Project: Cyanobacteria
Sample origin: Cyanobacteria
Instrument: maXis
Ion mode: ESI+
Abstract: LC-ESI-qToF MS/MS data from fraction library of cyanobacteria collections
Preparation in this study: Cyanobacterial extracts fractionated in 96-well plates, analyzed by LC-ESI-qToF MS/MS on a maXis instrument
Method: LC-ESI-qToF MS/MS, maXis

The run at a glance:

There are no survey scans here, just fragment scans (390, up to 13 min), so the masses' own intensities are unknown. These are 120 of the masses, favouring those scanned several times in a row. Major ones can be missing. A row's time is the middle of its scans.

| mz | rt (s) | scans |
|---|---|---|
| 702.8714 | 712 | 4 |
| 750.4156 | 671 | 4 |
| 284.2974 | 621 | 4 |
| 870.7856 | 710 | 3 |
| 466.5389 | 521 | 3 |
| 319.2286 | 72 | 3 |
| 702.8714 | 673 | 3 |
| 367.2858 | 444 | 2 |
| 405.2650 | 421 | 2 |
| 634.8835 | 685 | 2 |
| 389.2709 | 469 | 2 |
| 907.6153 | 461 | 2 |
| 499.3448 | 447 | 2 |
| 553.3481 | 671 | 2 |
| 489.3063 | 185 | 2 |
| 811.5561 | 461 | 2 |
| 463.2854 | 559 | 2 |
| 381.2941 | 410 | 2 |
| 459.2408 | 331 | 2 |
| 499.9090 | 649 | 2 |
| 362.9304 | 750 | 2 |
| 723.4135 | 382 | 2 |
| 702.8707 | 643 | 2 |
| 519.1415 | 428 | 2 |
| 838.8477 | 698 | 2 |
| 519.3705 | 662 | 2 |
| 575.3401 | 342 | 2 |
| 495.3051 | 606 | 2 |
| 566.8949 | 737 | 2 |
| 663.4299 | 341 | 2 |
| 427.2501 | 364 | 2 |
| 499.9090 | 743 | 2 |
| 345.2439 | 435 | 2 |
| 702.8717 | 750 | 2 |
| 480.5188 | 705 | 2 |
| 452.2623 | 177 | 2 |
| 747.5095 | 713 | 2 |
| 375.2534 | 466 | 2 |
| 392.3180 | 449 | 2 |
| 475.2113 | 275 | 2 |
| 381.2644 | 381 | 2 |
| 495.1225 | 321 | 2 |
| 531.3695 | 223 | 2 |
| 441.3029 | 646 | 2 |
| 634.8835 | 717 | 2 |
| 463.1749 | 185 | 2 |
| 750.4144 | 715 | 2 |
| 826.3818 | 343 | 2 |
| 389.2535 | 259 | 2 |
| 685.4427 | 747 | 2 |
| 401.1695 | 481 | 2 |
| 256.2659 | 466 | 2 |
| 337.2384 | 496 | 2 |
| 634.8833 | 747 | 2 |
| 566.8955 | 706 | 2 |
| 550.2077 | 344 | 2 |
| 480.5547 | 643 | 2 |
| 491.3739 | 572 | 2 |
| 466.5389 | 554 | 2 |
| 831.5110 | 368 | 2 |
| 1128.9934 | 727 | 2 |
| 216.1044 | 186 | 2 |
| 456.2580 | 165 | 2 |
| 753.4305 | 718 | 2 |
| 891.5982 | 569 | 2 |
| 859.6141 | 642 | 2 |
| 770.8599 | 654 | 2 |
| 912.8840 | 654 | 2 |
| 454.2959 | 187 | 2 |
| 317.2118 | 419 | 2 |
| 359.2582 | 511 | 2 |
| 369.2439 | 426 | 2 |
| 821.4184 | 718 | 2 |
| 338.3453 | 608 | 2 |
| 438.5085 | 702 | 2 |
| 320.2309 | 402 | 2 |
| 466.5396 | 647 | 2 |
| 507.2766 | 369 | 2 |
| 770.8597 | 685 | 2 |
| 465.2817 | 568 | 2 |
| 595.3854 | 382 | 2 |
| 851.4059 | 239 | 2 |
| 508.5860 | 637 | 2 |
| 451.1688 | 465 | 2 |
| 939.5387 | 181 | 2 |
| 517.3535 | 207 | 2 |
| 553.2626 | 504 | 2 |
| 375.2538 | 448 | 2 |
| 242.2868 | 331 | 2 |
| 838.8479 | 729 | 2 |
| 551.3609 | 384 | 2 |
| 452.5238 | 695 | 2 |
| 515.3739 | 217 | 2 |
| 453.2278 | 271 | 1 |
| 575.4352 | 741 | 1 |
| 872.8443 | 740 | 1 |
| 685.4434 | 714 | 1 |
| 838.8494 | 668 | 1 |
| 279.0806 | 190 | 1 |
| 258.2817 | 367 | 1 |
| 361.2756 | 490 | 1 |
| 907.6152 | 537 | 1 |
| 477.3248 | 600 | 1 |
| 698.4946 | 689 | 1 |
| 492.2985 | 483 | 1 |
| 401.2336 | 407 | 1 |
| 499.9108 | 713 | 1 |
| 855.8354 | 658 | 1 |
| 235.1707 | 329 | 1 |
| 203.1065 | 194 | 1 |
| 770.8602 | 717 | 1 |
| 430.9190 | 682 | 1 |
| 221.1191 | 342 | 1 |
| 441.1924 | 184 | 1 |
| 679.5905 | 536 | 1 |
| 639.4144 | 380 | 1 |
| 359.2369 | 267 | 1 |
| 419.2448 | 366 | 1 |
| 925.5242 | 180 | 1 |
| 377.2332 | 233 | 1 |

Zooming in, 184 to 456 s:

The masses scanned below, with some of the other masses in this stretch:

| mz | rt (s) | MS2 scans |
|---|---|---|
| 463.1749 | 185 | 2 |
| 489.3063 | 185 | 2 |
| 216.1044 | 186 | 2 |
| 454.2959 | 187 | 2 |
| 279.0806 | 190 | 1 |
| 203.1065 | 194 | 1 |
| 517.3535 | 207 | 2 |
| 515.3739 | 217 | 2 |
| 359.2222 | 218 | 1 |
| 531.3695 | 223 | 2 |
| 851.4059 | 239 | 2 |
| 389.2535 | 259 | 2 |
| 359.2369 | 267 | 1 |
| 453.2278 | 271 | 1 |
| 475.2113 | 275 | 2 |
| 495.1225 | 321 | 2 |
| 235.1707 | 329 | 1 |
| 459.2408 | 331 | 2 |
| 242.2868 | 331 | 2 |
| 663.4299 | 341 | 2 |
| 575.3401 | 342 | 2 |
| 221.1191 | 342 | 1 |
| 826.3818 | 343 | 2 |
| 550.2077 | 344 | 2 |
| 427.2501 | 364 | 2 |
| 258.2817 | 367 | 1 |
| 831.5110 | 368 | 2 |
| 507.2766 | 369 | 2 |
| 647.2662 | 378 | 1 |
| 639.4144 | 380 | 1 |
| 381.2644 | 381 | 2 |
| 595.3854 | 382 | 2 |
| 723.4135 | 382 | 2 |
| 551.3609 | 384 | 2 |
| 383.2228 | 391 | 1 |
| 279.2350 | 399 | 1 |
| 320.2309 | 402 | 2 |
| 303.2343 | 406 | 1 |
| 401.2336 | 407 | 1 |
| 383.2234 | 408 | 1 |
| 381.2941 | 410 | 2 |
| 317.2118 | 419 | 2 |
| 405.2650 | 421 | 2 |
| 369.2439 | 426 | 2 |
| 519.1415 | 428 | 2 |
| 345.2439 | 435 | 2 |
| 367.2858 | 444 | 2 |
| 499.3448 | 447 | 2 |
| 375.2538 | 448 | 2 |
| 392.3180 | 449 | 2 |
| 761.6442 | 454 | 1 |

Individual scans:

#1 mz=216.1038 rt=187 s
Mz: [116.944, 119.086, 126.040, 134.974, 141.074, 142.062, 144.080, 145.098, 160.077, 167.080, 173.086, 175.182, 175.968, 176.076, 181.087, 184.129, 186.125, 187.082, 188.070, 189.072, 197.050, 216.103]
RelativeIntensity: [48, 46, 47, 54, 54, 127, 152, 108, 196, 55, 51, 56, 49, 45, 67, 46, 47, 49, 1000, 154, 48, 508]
Losses from the precursor: C2H4 to 188.070. Tentative composition C13H14NO2+.

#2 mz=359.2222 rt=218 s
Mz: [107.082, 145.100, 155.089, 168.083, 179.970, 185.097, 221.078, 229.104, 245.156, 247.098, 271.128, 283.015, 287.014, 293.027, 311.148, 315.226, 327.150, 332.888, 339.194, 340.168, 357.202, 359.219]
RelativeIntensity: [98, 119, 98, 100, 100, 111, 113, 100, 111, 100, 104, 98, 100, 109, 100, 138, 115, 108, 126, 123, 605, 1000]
Tentative composition C22H31O4+. This scan alone may not settle the call.

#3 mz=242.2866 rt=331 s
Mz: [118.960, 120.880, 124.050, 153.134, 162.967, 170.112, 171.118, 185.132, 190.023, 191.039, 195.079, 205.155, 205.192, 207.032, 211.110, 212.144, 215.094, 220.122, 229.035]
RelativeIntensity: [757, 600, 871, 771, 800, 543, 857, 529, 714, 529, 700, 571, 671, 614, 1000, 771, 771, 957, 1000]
Tentative composition C16H36N+. This scan alone may not settle the call.

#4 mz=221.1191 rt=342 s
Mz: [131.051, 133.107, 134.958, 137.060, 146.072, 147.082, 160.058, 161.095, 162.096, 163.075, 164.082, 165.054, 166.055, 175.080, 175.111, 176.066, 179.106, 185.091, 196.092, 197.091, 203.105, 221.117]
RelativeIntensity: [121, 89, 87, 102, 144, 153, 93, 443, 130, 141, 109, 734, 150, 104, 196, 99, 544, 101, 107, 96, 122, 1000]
Fragments: 179.106 C11H15O2+, 165.054 C9H9O3+. Composition C13H17O3+; not identified further.

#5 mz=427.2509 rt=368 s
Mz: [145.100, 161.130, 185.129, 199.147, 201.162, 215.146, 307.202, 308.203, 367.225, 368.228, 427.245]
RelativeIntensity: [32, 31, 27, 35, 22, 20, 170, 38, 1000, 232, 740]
C24H36NaO5+; most likely C24H36O5 as [M+Na]+. No structure assigned.

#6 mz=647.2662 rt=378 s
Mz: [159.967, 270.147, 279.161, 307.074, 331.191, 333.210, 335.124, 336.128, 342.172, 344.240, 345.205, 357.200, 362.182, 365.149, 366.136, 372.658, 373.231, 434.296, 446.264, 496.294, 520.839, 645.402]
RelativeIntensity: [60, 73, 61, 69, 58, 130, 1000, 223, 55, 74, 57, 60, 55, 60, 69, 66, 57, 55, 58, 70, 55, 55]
Tentative composition C38H40NaO8+. The call may need more than this one scan.

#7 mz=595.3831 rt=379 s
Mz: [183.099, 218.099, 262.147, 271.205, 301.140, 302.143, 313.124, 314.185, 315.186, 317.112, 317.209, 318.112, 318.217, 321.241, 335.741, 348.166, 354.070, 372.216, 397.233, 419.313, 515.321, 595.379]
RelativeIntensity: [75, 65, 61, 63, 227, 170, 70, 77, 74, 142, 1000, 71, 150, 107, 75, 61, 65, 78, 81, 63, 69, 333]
[M+Na]+ of C31H56O9; best candidate, uncertain: CCCCCCCCCc1ccc(OCCOCCOCCOCCOCCOCCOCCOCCO)cc1. This ion alone may not settle the call.

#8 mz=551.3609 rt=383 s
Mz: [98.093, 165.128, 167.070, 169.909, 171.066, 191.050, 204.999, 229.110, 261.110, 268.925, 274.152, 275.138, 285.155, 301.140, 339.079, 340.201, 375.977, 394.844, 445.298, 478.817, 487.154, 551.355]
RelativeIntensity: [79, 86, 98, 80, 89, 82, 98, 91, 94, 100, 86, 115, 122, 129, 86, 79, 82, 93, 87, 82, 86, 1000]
Tentative composition C29H52NaO8+. This ion alone may not settle the call.

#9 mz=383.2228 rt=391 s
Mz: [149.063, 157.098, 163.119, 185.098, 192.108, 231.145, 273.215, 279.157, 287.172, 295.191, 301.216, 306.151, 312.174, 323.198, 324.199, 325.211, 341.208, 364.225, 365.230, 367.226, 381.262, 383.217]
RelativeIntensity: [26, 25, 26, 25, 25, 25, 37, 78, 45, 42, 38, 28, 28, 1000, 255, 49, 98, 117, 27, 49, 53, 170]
Losses from the precursor: C2H4O2 to 323.198. Tentative composition C22H32NaO4+.

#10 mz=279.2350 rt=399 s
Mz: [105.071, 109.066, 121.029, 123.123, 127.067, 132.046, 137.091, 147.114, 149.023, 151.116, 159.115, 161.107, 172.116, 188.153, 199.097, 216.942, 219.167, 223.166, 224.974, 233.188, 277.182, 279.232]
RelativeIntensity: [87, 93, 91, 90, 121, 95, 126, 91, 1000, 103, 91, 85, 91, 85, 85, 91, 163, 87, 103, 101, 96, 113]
Tentative composition C18H31O2+. This scan alone may not settle the call. Some main peaks are unassigned, so the spectrum may be mixed.

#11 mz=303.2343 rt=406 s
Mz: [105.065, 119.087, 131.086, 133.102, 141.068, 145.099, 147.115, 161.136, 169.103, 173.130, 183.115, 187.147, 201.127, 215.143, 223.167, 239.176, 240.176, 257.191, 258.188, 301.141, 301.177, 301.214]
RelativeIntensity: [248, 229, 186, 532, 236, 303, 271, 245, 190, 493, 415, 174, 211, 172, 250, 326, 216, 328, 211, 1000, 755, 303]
Losses from the precursor: C2H6O to 257.191. Tentative composition C20H31O2+. This scan alone may not settle the call. Some main peaks are unassigned, so the spectrum may be mixed.

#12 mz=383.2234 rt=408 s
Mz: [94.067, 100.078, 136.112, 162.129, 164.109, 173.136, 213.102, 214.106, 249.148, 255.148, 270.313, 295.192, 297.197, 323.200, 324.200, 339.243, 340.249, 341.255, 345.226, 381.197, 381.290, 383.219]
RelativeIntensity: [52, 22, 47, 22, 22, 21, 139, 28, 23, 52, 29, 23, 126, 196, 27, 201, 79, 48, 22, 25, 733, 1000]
Losses from the precursor: C2H4O2 to 323.200. Tentative composition C22H32NaO4+. This scan alone may not settle the call.

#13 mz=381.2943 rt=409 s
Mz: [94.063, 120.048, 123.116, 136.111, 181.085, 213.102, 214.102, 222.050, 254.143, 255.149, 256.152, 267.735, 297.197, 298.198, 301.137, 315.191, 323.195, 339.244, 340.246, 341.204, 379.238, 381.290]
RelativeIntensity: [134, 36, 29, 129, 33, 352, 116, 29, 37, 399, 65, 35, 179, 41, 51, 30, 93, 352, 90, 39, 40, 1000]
Losses from the precursor: C3H6 to 339.244. Tentative composition C25H37N2O+. This scan alone may not settle the call.

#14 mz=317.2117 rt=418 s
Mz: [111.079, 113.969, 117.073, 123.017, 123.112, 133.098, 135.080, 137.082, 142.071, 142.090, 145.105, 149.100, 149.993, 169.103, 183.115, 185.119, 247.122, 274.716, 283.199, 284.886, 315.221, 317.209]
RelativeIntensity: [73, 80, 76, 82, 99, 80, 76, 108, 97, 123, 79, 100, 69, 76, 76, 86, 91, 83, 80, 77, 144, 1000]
Peaks explained: 185.119 C10H17O3+, 183.115 C14H15+, 135.080 C9H11O+. Tentative composition C20H29O3+.

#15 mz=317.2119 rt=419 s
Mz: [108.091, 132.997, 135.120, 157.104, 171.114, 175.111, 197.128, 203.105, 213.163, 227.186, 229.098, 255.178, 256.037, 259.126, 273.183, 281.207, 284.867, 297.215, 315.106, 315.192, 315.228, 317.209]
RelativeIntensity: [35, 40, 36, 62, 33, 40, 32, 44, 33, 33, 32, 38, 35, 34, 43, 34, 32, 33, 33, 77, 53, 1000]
Peaks explained: 273.183 C18H25O2+, 213.163 C16H21+, 203.105 C13H15O2+, 175.111 C12H15O+. Tentative composition C20H29O3+.

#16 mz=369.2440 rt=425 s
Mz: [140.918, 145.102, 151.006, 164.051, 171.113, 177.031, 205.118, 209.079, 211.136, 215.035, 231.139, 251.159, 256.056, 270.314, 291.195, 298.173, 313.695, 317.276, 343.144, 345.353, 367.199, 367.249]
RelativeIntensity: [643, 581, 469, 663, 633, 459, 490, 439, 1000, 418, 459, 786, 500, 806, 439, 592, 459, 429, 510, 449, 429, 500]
Losses from the precursor: C6H6 to 291.195. Tentative composition C22H34NaO3+. This ion alone may not settle the call.

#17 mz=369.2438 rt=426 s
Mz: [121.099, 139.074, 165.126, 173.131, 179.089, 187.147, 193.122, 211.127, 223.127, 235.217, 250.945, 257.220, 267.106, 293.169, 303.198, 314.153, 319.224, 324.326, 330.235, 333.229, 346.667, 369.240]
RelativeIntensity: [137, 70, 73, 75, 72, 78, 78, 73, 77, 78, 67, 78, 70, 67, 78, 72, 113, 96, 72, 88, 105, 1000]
Tentative composition C22H34NaO3+. This ion alone may not settle the call.

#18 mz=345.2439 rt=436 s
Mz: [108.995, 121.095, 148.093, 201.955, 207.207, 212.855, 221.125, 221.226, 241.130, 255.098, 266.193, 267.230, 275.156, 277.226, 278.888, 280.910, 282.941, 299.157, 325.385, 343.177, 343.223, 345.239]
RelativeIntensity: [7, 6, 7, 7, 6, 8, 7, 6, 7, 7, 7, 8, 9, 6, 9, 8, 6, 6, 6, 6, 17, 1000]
Tentative composition C22H33O3+. This scan alone may not settle the call.

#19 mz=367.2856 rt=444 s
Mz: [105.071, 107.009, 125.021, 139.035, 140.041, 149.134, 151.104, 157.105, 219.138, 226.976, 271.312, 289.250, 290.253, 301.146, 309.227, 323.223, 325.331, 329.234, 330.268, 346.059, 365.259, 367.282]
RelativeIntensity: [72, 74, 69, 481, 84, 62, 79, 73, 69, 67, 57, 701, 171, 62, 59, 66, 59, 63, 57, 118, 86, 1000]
Tentative composition C22H39O4+.

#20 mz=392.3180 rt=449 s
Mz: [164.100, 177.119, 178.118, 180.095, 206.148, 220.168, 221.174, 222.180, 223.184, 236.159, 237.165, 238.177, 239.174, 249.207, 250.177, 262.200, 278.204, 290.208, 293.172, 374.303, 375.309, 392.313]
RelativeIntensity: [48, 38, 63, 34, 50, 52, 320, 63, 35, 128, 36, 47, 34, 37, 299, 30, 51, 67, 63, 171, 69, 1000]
Tentative composition C24H42NO3+. This scan alone may not settle the call.

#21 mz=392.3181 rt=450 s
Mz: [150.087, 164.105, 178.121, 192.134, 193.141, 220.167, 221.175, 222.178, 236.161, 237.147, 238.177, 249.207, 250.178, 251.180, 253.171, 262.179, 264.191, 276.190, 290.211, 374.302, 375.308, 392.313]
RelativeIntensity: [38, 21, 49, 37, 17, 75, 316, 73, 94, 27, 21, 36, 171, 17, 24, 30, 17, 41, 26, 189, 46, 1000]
Tentative composition C24H42NO3+. This scan alone may not settle the call.

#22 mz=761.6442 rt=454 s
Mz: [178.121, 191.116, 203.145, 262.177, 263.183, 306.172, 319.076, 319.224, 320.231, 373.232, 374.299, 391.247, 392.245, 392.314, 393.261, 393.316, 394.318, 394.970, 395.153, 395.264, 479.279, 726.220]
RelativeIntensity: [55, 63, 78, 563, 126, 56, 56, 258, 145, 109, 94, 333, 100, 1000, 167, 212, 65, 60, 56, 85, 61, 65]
Tentative composition C44H86N2NaO6+. This scan alone may not settle the call.

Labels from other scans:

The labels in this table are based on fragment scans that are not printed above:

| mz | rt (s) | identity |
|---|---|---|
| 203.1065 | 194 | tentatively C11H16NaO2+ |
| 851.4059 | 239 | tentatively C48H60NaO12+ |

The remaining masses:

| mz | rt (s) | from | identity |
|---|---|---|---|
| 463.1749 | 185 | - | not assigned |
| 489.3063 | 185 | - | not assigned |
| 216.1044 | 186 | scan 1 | tentatively C13H14NO2+ |
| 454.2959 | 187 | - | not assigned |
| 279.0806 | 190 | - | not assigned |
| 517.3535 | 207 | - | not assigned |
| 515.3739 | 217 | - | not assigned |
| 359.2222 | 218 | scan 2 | tentatively C22H31O4+ |
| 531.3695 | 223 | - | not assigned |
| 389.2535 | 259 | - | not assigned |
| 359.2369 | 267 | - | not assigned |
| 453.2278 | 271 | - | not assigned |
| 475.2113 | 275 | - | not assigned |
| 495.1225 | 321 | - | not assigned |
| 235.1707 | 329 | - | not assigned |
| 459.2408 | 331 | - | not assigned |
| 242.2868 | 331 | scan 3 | tentatively C16H36N+ |
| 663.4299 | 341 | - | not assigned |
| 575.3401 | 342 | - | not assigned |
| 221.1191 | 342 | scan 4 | C13H17O3+ |
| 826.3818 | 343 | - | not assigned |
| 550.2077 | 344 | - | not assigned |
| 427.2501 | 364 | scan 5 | probably C24H36O5 [M+Na]+ |
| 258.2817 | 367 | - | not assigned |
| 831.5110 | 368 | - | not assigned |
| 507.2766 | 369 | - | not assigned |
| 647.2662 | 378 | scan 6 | tentatively C38H40NaO8+ |
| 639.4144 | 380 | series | likely a PEG-type polymer or detergent, in a series with steps of C2H4O |
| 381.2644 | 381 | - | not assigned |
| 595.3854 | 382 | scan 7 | tentatively CCCCCCCCCc1ccc(OCCOCCOCCOCCOCCOCCOCCOCCO)cc1, C31H56O9 [M+Na]+, usually a lab contaminant |
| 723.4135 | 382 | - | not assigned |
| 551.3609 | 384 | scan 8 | tentatively C29H52NaO8+, in a PEG-type series, so probably a contaminant |
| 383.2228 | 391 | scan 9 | tentatively C22H32NaO4+ |
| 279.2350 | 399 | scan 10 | tentatively C18H31O2+ (the spectrum may be mixed) |
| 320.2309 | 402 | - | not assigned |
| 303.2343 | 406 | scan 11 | tentatively C20H31O2+ (the spectrum may be mixed) |
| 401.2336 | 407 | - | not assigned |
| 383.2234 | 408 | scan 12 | tentatively C22H32NaO4+ |
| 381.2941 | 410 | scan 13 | tentatively C25H37N2O+ |
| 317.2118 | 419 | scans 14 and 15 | tentatively C20H29O3+ |
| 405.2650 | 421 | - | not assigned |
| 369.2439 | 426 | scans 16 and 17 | tentatively C22H34NaO3+ |
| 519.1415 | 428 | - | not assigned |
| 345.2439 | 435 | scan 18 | tentatively C22H33O3+ |
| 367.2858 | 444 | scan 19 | tentatively C22H39O4+ |
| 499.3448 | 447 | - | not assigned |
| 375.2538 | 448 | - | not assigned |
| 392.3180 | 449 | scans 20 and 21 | tentatively C24H42NO3+ |
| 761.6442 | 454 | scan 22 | tentatively C44H86N2NaO6+ |